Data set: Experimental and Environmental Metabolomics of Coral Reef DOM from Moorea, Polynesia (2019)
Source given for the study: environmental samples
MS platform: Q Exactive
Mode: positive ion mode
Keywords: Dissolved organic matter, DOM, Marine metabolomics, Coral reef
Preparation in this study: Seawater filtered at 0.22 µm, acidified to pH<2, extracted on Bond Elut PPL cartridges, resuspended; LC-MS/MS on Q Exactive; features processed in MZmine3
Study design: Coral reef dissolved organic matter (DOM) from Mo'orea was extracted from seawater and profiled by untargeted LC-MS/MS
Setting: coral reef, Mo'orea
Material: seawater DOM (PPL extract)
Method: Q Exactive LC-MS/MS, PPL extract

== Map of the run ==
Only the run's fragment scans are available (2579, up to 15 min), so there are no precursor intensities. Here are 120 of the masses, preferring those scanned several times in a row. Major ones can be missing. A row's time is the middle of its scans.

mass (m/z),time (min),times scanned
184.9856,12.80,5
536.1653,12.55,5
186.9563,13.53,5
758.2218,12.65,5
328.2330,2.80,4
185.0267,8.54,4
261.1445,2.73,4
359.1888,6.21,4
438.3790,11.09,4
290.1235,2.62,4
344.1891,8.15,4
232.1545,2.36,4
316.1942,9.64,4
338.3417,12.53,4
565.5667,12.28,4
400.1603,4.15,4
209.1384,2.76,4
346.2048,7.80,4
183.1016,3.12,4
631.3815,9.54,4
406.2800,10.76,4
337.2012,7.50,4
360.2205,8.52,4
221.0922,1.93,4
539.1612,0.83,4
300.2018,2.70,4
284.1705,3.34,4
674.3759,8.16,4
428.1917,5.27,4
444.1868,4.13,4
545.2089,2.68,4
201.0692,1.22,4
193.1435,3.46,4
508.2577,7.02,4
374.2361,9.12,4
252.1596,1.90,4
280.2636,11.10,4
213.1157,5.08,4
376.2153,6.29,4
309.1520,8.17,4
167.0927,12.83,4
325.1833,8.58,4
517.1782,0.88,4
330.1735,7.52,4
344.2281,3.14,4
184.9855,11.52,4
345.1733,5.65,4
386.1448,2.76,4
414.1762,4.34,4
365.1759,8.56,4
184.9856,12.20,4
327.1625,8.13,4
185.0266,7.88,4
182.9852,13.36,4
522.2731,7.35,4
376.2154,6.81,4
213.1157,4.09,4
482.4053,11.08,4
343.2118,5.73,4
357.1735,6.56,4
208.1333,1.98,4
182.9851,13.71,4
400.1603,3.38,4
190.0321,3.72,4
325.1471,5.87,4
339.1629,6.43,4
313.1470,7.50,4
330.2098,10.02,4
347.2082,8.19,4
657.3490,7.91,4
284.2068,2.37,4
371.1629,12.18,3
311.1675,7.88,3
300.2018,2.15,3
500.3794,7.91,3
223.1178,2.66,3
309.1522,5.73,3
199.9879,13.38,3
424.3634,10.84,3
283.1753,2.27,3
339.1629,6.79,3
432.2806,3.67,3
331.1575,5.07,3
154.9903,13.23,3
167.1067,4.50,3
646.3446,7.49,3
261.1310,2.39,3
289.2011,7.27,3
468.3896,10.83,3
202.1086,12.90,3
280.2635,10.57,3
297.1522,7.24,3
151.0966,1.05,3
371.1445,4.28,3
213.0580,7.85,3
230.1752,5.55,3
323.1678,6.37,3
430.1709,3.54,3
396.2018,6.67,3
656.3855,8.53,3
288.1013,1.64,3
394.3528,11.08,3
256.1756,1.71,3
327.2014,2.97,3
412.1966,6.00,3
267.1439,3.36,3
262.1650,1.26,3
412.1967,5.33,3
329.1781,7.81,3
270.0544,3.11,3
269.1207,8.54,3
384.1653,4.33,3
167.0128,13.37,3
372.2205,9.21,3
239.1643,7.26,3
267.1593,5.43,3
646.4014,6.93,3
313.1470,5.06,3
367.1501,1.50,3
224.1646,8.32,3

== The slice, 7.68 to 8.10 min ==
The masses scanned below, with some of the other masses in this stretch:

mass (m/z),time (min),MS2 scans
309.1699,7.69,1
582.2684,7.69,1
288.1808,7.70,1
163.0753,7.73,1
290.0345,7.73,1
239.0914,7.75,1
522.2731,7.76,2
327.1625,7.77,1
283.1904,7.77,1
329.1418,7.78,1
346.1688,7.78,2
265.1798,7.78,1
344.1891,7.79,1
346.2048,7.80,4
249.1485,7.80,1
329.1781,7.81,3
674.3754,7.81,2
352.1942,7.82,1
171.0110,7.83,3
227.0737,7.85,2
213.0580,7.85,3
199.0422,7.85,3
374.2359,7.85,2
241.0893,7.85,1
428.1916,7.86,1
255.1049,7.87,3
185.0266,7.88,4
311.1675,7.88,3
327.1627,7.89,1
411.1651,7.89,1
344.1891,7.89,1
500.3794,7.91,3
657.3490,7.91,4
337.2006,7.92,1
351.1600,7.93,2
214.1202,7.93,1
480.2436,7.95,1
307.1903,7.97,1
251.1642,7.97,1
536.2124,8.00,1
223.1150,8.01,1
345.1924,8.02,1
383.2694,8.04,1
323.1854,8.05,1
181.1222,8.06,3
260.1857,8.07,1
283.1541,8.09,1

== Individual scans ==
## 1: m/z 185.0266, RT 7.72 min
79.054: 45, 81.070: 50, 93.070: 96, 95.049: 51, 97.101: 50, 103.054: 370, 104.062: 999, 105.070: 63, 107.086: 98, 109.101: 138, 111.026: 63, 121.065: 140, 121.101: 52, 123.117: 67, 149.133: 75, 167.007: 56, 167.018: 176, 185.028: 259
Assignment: Composition C8H9O3S+; not identified further.
Possible structures (probability):
- 4-Ethenylbenzenesulfonic acid, C=Cc1ccc(S(=O)(=O)O)cc1 as [M+H]+ 13%
- 3-(1-hydroxyethyl)benzenesulfonic acid, CC(O)c1cccc(S(=O)(=O)O)c1 as [M+H-H2O]+ 6%
- other 81%
Peaks:
- 79.054 = C6H7+
- 81.070 = C6H9+
- 93.070 = C7H9+ (CO3S lost)
- 95.049 = C6H7O+ (C2H2O2S lost)
- 103.054 = C8H7+ (H2O3S lost)
- 104.062 = C8H8+•
- 105.070 = C8H9+ (SO3 lost)
- 111.026 = C6H7S+ (C2H2O3 lost)
- 121.065 = C8H9O+ (O2S lost)
- 185.028 = C8H9O3S+ precursor

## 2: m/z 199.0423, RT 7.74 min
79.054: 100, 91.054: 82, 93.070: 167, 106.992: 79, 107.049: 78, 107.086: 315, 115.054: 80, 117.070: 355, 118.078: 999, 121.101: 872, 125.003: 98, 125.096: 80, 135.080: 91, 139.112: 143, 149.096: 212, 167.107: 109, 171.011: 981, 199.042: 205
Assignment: Best ion formula, uncertain: C9H11O3S+. May be an in-source fragment.
Peaks:
- 79.054 = C6H7+
- 91.054 = C7H7+
- 93.070 = C7H9+
- 107.049 = C7H7O+ (C2H4O2S lost)
- 107.086 = C8H11+ (CO3S lost)
- 115.054 = C9H7+
- 117.070 = C9H9+ (H2O3S lost)
- 118.078 = C9H10+•
- 135.080 = C9H11O+ (O2S lost)
- 171.011 = C7H7O3S+ (C2H4 lost)
- 199.042 = C9H11O3S+ precursor

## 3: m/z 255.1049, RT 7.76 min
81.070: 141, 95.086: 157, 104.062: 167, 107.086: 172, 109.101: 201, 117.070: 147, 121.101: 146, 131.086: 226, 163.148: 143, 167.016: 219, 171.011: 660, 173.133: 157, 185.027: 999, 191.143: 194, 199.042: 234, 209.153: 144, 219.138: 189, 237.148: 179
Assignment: C13H19O3S+; most likely C13H18O3S as [M+H]+. No structure assigned.
Peaks:
- 81.070 = C6H9+
- 95.086 = C7H11+
- 104.062 = C8H8+•
- 107.086 = C8H11+
- 109.101 = C8H13+
- 117.070 = C9H9+
- 121.101 = C9H13+
- 131.086 = C10H11+
- 163.148 = C12H19+ (CO3S lost)
- 167.016 = C8H7O2S+ (C5H12O lost)
- 171.011 = C7H7O3S+ (C6H12 lost)
- 173.133 = C13H17+ (H2O3S lost)
- 185.027 = C8H9O3S+ (C5H10 lost)
- 191.143 = C13H19O+ (O2S lost)
- 199.042 = C9H11O3S+ (C4H8 lost)

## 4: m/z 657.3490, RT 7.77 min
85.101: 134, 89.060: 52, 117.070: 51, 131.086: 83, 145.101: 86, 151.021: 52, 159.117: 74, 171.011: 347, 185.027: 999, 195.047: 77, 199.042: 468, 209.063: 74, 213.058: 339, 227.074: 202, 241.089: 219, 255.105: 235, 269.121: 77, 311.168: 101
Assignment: Best ion formula, uncertain: C34H57O8S2+. This ion alone may not settle the call.
Peaks:
- 85.101 = C6H13+
- 117.070 = C9H9+
- 131.086 = C10H11+
- 145.101 = C11H13+
- 151.021 = C8H7OS+
- 159.117 = C12H15+
- 171.011 = C7H7O3S+
- 185.027 = C8H9O3S+
- 195.047 = C10H11O2S+
- 199.042 = C9H11O3S+
- 209.063 = C11H13O2S+
- 213.058 = C10H13O3S+
- 227.074 = C11H15O3S+
- 241.089 = C12H17O3S+
- 255.105 = C13H19O3S+
- 269.121 = C14H21O3S+
- 311.168 = C17H27O3S+

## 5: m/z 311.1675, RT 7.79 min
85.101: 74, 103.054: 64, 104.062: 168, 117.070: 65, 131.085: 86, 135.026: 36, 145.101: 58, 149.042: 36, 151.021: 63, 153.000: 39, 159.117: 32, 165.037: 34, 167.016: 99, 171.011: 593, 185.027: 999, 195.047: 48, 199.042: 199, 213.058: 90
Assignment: The ion is best explained as C17H27O3S+.
Peaks:
- 85.101 = C6H13+
- 103.054 = C8H7+
- 104.062 = C8H8+•
- 117.070 = C9H9+
- 131.085 = C10H11+
- 145.101 = C11H13+
- 151.021 = C8H7OS+
- 167.016 = C8H7O2S+
- 171.011 = C7H7O3S+
- 185.027 = C8H9O3S+
- 195.047 = C10H11O2S+
- 199.042 = C9H11O3S+
- 213.058 = C10H13O3S+ (C7H14 lost)

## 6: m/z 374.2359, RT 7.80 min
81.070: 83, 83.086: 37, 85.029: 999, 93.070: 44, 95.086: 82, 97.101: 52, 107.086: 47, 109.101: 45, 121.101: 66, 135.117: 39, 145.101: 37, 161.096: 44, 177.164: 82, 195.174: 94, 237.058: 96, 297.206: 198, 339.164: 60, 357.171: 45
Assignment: Tentative formulas, best first: C19H36NO4S+ 0.73. If C19H36NO4S+: fragments: 297.206 C17H29O4+, 195.174 C13H23O+, 177.164 C13H21+, 161.096 C11H13O+, 121.101 C9H13+, 109.101 C8H13+, 107.086 C8H11+, 97.101 C7H13+, 95.086 C7H11+, 93.070 C7H9+, 85.029 C4H5O2+, 81.070 C6H9+. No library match.

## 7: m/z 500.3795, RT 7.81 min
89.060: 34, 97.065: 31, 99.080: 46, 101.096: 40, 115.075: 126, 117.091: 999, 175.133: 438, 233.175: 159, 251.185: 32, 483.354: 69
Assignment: [M+NH4]+ of C24H50O9, probably PPG (8), CC(O)COC(C)COC(C)COC(C)COC(C)COC(C)COC(C)COC(C)CO. Class: Organooxygen compounds.
Possible structures for C24H50O9 [M+NH4]+ (probability):
- PPG (8), CC(O)COC(C)COC(C)COC(C)COC(C)COC(C)COC(C)COC(C)CO 75%
- OCCCOCCCOCCCOCCCOCCCOCCCOCCCOCCCO 5%
- CC(O)COC(C)COC(C)COC(C)COCC(C)OCC(C)OCC(C)OCC(C)O 4%
- other 16%
Peaks:
- 99.080 = C6H11O+
- 101.096 = C6H13O+
- 115.075 = C6H11O2+
- 117.091 = C6H13O2+
- 175.133 = C9H19O3+
- 233.175 = C12H25O4+
- 483.354 = C24H51O9+ (NH3 lost)

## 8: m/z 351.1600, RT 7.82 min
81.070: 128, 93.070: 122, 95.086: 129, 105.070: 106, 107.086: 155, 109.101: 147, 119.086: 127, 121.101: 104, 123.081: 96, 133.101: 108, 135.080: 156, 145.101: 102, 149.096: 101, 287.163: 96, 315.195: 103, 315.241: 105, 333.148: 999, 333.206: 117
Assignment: Best ion formula, uncertain: C17H28NaO4S+. This ion alone may not settle the call.
Peaks:
- 81.070 = C6H9+
- 93.070 = C7H9+
- 95.086 = C7H11+
- 105.070 = C8H9+
- 107.086 = C8H11+
- 109.101 = C8H13+
- 119.086 = C9H11+
- 121.101 = C9H13+
- 123.081 = C8H11O+
- 133.101 = C10H13+
- 135.080 = C9H11O+
- 145.101 = C11H13+
- 149.096 = C10H13O+

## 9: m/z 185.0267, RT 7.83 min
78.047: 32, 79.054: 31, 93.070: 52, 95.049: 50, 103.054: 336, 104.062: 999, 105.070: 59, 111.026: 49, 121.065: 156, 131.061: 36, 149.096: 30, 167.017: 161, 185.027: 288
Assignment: Composition C8H9O3S+; not identified further. May be an in-source fragment.
Peaks:
- 93.070 = C7H9+ (CO3S lost)
- 95.049 = C6H7O+ (C2H2O2S lost)
- 103.054 = C8H7+ (H2O3S lost)
- 104.062 = C8H8+•
- 105.070 = C8H9+ (SO3 lost)
- 111.026 = C6H7S+ (C2H2O3 lost)
- 121.065 = C8H9O+ (O2S lost)
- 167.017 = C8H7O2S+ (H2O lost)
- 185.027 = C8H9O3S+ precursor

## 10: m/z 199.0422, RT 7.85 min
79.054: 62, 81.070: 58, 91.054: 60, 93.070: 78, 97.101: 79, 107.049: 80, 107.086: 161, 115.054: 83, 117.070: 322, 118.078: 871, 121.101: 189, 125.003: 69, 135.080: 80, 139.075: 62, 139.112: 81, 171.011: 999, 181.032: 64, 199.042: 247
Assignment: Best ion formula, uncertain: C9H11O3S+. May be an in-source fragment.
Peaks:
- 79.054 = C6H7+
- 81.070 = C6H9+
- 91.054 = C7H7+
- 93.070 = C7H9+
- 107.049 = C7H7O+ (C2H4O2S lost)
- 107.086 = C8H11+ (CO3S lost)
- 115.054 = C9H7+
- 117.070 = C9H9+ (H2O3S lost)
- 118.078 = C9H10+•
- 135.080 = C9H11O+ (O2S lost)
- 139.075 = C8H11O2+ (COS lost)
- 171.011 = C7H7O3S+ (C2H4 lost)
- 181.032 = C9H9O2S+ (H2O lost)
- 199.042 = C9H11O3S+ precursor

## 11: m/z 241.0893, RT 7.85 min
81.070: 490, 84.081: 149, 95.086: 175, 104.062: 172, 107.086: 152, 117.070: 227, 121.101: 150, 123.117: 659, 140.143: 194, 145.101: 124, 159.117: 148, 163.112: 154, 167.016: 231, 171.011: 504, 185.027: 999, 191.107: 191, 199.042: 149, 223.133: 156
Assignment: Losses from the precursor: C3H6 to 199.042, C4H8 to 185.027. Fragments with one fitting formula: 163.112 C11H15O+, 159.117 C12H15+, 145.101 C11H13+, 123.117 C9H15+, 121.101 C9H13+, 117.070 C9H9+, 107.086 C8H11+, 95.086 C7H11+, 81.070 C6H9+. Formula: undetermined. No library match.

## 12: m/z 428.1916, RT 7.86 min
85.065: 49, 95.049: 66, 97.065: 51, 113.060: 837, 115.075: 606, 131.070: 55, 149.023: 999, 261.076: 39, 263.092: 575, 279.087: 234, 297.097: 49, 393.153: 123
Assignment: C20H30NO9+; most likely C20H26O9 as [M+NH4]+. No structure assigned.
Peaks:
- 85.065 = C5H9O+
- 95.049 = C6H7O+
- 97.065 = C6H9O+
- 113.060 = C6H9O2+
- 115.075 = C6H11O2+
- 131.070 = C6H11O3+
- 149.023 = C8H5O3+
- 263.092 = C14H15O5+
- 279.087 = C14H15O6+
- 297.097 = C14H17O7+

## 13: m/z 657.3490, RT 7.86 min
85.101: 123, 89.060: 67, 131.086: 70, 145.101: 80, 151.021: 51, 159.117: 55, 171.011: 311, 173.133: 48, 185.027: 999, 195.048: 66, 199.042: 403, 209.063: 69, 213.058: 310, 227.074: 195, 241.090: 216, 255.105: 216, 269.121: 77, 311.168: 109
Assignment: Best ion formula, uncertain: C34H57O8S2+. This ion alone may not settle the call.
Peaks:
- 85.101 = C6H13+
- 131.086 = C10H11+
- 145.101 = C11H13+
- 151.021 = C8H7OS+
- 159.117 = C12H15+
- 171.011 = C7H7O3S+
- 173.133 = C13H17+
- 185.027 = C8H9O3S+
- 195.048 = C10H11O2S+
- 199.042 = C9H11O3S+
- 209.063 = C11H13O2S+
- 213.058 = C10H13O3S+
- 227.074 = C11H15O3S+
- 241.090 = C12H17O3S+
- 255.105 = C13H19O3S+
- 269.121 = C14H21O3S+
- 311.168 = C17H27O3S+

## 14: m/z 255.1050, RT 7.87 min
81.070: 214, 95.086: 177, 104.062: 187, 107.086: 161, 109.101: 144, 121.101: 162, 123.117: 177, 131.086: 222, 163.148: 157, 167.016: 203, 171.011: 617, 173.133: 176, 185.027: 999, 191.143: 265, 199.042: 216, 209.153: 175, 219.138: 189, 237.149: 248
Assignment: C13H19O3S+; most likely C13H18O3S as [M+H]+. No structure assigned.
Peaks:
- 81.070 = C6H9+
- 95.086 = C7H11+
- 104.062 = C8H8+•
- 107.086 = C8H11+
- 109.101 = C8H13+
- 121.101 = C9H13+
- 123.117 = C9H15+
- 131.086 = C10H11+
- 163.148 = C12H19+ (CO3S lost)
- 167.016 = C8H7O2S+ (C5H12O lost)
- 171.011 = C7H7O3S+ (C6H12 lost)
- 173.133 = C13H17+ (H2O3S lost)
- 185.027 = C8H9O3S+ (C5H10 lost)
- 191.143 = C13H19O+ (O2S lost)
- 199.042 = C9H11O3S+ (C4H8 lost)

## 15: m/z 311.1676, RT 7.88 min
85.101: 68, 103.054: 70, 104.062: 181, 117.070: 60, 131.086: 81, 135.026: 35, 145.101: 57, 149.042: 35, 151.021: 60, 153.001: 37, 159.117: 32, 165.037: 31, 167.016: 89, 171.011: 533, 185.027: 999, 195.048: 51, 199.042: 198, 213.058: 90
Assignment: Tentative formulas, best first: C17H27O3S+ 0.89. If C17H27O3S+: fragments: 213.058 C10H13O3S+, 199.042 C9H11O3S+, 195.048 C10H11O2S+, 185.027 C8H9O3S+, 171.011 C7H7O3S+, 167.016 C8H7O2S+, 151.021 C8H7OS+, 145.101 C11H13+, 131.086 C10H11+, 117.070 C9H9+, 103.054 C8H7+, 85.101 C6H13+. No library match.

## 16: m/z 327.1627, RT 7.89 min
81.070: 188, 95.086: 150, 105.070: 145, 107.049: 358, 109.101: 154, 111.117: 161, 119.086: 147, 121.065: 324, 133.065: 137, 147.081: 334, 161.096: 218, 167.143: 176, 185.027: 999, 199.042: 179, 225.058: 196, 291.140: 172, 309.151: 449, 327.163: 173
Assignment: Best ion formula, uncertain: C17H27O4S+.
Peaks:
- 81.070 = C6H9+
- 95.086 = C7H11+
- 105.070 = C8H9+
- 107.049 = C7H7O+
- 109.101 = C8H13+
- 111.117 = C8H15+
- 119.086 = C9H11+
- 121.065 = C8H9O+
- 133.065 = C9H9O+
- 147.081 = C10H11O+
- 161.096 = C11H13O+
- 167.143 = C11H19O+
- 185.027 = C8H9O3S+
- 199.042 = C9H11O3S+
- 225.058 = C11H13O3S+
- 327.163 = C17H27O4S+ precursor

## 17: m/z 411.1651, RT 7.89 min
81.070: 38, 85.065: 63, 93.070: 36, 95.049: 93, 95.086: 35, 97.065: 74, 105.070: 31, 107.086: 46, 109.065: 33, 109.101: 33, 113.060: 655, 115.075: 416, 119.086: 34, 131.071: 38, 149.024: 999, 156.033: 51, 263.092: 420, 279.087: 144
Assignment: Elutes with scan 12, and the two masses fit one molecule, C20H26O9, as [M+NH4]+ there and [M+H]+ here. So this ion is probably C20H27O9+.
Peaks:
- 85.065 = C5H9O+
- 95.049 = C6H7O+
- 97.065 = C6H9O+
- 107.086 = C8H11+
- 113.060 = C6H9O2+
- 115.075 = C6H11O2+
- 149.024 = C8H5O3+
- 263.092 = C14H15O5+
- 279.087 = C14H15O6+

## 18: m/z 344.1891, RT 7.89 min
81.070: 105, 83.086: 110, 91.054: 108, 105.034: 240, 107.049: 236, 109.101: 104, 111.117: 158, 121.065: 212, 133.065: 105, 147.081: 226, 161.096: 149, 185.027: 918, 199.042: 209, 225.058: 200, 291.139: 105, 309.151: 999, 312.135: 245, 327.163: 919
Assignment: Best ion formula, uncertain: C17H30NO4S+.
Peaks:
- 81.070 = C6H9+
- 83.086 = C6H11+
- 91.054 = C7H7+
- 105.034 = C7H5O+
- 107.049 = C7H7O+
- 109.101 = C8H13+
- 111.117 = C8H15+
- 121.065 = C8H9O+
- 133.065 = C9H9O+
- 147.081 = C10H11O+
- 161.096 = C11H13O+
- 185.027 = C8H9O3S+
- 199.042 = C9H11O3S+
- 309.151 = C17H25O3S+ (H2O + NH3 lost)
- 327.163 = C17H27O4S+ (NH3 lost)

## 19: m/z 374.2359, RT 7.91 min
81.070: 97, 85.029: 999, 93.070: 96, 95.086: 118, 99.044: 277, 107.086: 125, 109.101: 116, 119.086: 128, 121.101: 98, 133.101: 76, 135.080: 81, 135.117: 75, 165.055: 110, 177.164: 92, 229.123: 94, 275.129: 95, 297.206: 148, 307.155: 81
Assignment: Tentative formulas, best first: C19H36NO4S+ 0.80. Top candidate: [M+H]+ of C19H35NO4S. If C19H36NO4S+: assigned ions: 297.206 C17H29O4+, 177.164 C13H21+, 165.055 C9H9O3+, 135.117 C10H15+, 135.080 C9H11O+, 133.101 C10H13+, 121.101 C9H13+, 119.086 C9H11+, 109.101 C8H13+, 107.086 C8H11+, 99.044 C5H7O2+, 95.086 C7H11+, 93.070 C7H9+, 85.029 C4H5O2+, 81.070 C6H9+. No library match.

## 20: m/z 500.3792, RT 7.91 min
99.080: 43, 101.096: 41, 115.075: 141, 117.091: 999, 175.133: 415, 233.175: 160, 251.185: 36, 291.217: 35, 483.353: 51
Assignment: [M+NH4]+ of C24H50O9, probably PPG (8), CC(O)COC(C)COC(C)COC(C)COC(C)COC(C)COC(C)COC(C)CO. Class: Organooxygen compounds.
Possible structures for C24H50O9 [M+NH4]+ (probability):
- PPG (8), CC(O)COC(C)COC(C)COC(C)COC(C)COC(C)COC(C)COC(C)CO 77%
- OCCCOCCCOCCCOCCCOCCCOCCCOCCCOCCCO 5%
- CC(O)COC(C)COC(C)COC(C)COCC(C)OCC(C)OCC(C)OCC(C)O 4%
- other 14%
Peaks:
- 99.080 = C6H11O+
- 101.096 = C6H13O+
- 115.075 = C6H11O2+
- 117.091 = C6H13O2+
- 175.133 = C9H19O3+
- 233.175 = C12H25O4+
- 483.353 = C24H51O9+ (NH3 lost)

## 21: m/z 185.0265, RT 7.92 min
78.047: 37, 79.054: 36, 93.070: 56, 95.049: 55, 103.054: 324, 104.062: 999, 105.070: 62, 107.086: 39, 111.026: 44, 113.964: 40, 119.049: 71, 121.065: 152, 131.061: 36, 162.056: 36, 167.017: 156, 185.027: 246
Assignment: Composition C8H9O3S+; not identified further. May be an in-source fragment.
Peaks:
- 93.070 = C7H9+ (CO3S lost)
- 95.049 = C6H7O+ (C2H2O2S lost)
- 103.054 = C8H7+ (H2O3S lost)
- 104.062 = C8H8+•
- 105.070 = C8H9+ (SO3 lost)
- 111.026 = C6H7S+ (C2H2O3 lost)
- 119.049 = C8H7O+ (H2O2S lost)
- 121.065 = C8H9O+ (O2S lost)
- 167.017 = C8H7O2S+ (H2O lost)
- 185.027 = C8H9O3S+ precursor

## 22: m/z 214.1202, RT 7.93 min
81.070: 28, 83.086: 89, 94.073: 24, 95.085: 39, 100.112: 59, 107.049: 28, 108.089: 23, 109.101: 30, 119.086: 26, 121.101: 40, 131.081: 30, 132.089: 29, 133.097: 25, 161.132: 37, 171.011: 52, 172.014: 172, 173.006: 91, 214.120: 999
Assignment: Best ion formula, uncertain: C12H17NNaO+. This scan alone may not settle the call.

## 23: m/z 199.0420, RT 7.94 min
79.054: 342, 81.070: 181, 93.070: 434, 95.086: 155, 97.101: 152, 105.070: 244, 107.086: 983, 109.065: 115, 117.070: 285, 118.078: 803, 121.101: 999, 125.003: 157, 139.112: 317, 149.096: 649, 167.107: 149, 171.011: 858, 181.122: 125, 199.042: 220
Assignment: Best ion formula, uncertain: C9H11O3S+. May be an in-source fragment.
Peaks:
- 79.054 = C6H7+
- 81.070 = C6H9+
- 93.070 = C7H9+
- 95.086 = C7H11+
- 105.070 = C8H9+ (CH2O3S lost)
- 107.086 = C8H11+ (CO3S lost)
- 109.065 = C7H9O+ (C2H2O2S lost)
- 117.070 = C9H9+ (H2O3S lost)
- 118.078 = C9H10+•
- 171.011 = C7H7O3S+ (C2H4 lost)
- 199.042 = C9H11O3S+ precursor

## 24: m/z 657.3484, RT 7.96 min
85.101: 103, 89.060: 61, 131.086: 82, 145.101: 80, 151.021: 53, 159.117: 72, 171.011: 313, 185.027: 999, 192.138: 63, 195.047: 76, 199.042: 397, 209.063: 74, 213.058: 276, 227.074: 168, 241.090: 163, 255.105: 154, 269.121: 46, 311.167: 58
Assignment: Best ion formula, uncertain: C34H57O8S2+. This ion alone may not settle the call.
Peaks:
- 85.101 = C6H13+
- 131.086 = C10H11+
- 145.101 = C11H13+
- 151.021 = C8H7OS+
- 159.117 = C12H15+
- 171.011 = C7H7O3S+
- 185.027 = C8H9O3S+
- 195.047 = C10H11O2S+
- 199.042 = C9H11O3S+
- 209.063 = C11H13O2S+
- 213.058 = C10H13O3S+
- 227.074 = C11H15O3S+
- 241.090 = C12H17O3S+
- 255.105 = C13H19O3S+
- 269.121 = C14H21O3S+
- 311.167 = C17H27O3S+

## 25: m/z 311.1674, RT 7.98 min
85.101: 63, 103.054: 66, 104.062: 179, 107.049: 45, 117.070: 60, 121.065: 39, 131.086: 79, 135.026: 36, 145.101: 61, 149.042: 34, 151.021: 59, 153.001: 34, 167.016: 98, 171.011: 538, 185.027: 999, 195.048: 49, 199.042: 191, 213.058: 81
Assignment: Tentative formulas, best first: C17H27O3S+ 0.84. If C17H27O3S+: fragments: 213.058 C10H13O3S+, 199.042 C9H11O3S+, 195.048 C10H11O2S+, 185.027 C8H9O3S+, 171.011 C7H7O3S+, 167.016 C8H7O2S+, 151.021 C8H7OS+, 145.101 C11H13+, 131.086 C10H11+, 117.070 C9H9+, 107.049 C7H7O+, 103.054 C8H7+, 85.101 C6H13+. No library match.

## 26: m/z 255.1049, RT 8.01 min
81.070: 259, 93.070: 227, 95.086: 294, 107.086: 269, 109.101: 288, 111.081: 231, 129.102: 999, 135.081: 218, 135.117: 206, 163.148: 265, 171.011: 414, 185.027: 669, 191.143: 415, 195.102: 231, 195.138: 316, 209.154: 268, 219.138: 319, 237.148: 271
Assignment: Fragments with one fitting formula: 163.148 C12H19+, 135.117 C10H15+, 135.081 C9H11O+, 129.102 C6H13N2O+, 111.081 C7H11O+, 109.101 C8H13+, 107.086 C8H11+, 95.086 C7H11+, 93.070 C7H9+, 81.070 C6H9+. Formula: undetermined. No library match.

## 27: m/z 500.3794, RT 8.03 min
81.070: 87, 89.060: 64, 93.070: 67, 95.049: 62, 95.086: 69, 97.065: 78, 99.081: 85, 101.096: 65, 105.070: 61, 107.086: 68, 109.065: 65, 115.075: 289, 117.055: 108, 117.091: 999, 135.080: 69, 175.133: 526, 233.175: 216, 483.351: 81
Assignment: [M+NH4]+ of C24H50O9, probably PPG (8), CC(O)COC(C)COC(C)COC(C)COC(C)COC(C)COC(C)COC(C)CO. Class: Organooxygen compounds.
Possible structures for C24H50O9 [M+NH4]+ (probability):
- PPG (8), CC(O)COC(C)COC(C)COC(C)COC(C)COC(C)COC(C)COC(C)CO 70%
- OCCCOCCCOCCCOCCCOCCCOCCCOCCCOCCCO 5%
- CC(O)COC(C)COC(C)COC(C)COCC(C)OCC(C)OCC(C)OCC(C)O 4%
- other 21%
Peaks:
- 81.070 = C6H9+
- 89.060 = C4H9O2+ (piece *COC(C)CO)
- 93.070 = C7H9+
- 95.049 = C6H7O+
- 95.086 = C7H11+
- 97.065 = C6H9O+
- 99.081 = C6H11O+
- 101.096 = C6H13O+
- 105.070 = C8H9+
- 107.086 = C8H11+
- 109.065 = C7H9O+
- 115.075 = C6H11O2+
- 117.055 = C5H9O3+
- 117.091 = C6H13O2+
- 135.080 = C9H11O+
- 175.133 = C9H19O3+
- 233.175 = C12H25O4+

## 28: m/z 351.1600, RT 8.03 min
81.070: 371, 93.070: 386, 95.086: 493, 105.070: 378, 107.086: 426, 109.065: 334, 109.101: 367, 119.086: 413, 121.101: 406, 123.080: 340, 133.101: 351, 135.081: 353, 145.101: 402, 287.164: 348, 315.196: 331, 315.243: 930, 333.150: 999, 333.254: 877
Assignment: Best ion formula, uncertain: C17H28NaO4S+. This ion alone may not settle the call.
Peaks:
- 81.070 = C6H9+
- 93.070 = C7H9+
- 95.086 = C7H11+
- 105.070 = C8H9+
- 107.086 = C8H11+
- 109.065 = C7H9O+
- 109.101 = C8H13+
- 119.086 = C9H11+
- 121.101 = C9H13+
- 123.080 = C8H11O+
- 133.101 = C10H13+
- 135.081 = C9H11O+
- 145.101 = C11H13+
- 333.150 = C17H26NaO3S+ (H2O lost)

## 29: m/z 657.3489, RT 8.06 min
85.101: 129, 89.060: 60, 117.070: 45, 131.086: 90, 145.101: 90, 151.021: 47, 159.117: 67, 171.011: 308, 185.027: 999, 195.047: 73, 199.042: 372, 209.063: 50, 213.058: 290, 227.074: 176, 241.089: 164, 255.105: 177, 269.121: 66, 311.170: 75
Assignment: Best ion formula, uncertain: C34H57O8S2+. This ion alone may not settle the call.
Peaks:
- 85.101 = C6H13+
- 117.070 = C9H9+
- 131.086 = C10H11+
- 145.101 = C11H13+
- 151.021 = C8H7OS+
- 159.117 = C12H15+
- 171.011 = C7H7O3S+
- 185.027 = C8H9O3S+
- 195.047 = C10H11O2S+
- 199.042 = C9H11O3S+
- 209.063 = C11H13O2S+
- 213.058 = C10H13O3S+
- 227.074 = C11H15O3S+
- 241.089 = C12H17O3S+
- 255.105 = C13H19O3S+
- 269.121 = C14H21O3S+
- 311.170 = C13H27O8+

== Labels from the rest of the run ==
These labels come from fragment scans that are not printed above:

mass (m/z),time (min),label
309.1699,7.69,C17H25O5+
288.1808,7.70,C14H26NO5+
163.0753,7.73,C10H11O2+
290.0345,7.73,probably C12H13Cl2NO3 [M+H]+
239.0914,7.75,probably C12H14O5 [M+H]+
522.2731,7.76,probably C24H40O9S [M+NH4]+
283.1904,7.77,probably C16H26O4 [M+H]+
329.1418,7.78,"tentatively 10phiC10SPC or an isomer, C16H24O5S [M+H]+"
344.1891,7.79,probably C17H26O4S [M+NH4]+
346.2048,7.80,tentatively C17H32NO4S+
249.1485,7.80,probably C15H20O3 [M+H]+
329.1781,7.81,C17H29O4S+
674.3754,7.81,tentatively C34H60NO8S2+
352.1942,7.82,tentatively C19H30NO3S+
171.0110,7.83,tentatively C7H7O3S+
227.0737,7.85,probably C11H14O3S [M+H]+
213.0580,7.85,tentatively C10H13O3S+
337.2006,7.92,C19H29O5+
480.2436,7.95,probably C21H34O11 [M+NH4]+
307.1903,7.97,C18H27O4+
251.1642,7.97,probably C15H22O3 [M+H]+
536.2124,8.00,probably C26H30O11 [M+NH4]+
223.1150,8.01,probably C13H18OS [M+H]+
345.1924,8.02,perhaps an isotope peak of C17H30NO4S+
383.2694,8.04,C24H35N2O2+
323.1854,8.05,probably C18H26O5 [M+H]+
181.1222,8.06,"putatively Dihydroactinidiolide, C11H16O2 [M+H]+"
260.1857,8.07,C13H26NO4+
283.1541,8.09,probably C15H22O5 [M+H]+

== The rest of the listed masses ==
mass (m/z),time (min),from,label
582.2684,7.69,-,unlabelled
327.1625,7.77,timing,probably [M+H]+ of the molecule that gives 344.1891 (C17H26O4S)
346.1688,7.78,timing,probably [M+NH4]+ of the molecule that gives 329.1418 (tentatively 10phiC10SPC or an isomer)
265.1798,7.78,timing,probably [M+H-H2O]+ of the molecule that gives 283.1904 (C16H26O4)
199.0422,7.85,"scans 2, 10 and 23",tentatively C9H11O3S+
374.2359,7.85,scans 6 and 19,unlabelled
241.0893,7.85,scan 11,unlabelled
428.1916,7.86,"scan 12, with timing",probably [M+NH4]+ of the molecule that gives 411.1651 (C20H26O9)
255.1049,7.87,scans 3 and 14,probably C13H18O3S [M+H]+
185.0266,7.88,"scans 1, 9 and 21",C8H9O3S+
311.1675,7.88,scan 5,C17H27O3S+
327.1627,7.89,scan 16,tentatively C17H27O4S+
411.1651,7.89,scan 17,probably C20H26O9 [M+H]+
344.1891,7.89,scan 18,tentatively C17H30NO4S+
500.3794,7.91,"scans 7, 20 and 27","likely PPG (8), C24H50O9 [M+NH4]+, usually a lab contaminant"
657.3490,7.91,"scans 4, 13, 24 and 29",tentatively C34H57O8S2+
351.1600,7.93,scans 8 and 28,tentatively C17H28NaO4S+
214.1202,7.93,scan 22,tentatively C12H17NNaO+

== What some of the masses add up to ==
- At 7.77 min, 2 masses probably come from one molecule, C16H26O4: 283.1904 [M+H]+ and 265.1798 [M+H-H2O]+.
- At 7.78 min, 2 masses probably come from one molecule, tentatively 10phiC10SPC or an isomer (C16H24O5S): 329.1418 [M+H]+ and 346.1688 [M+NH4]+.
- At 7.79 min, 2 masses probably come from one molecule, C17H26O4S: 344.1891 [M+NH4]+ and 327.1625 [M+H]+.
- At 7.89 min, 2 masses probably come from one molecule, C20H26O9: 411.1651 [M+H]+ and 428.1916 [M+NH4]+.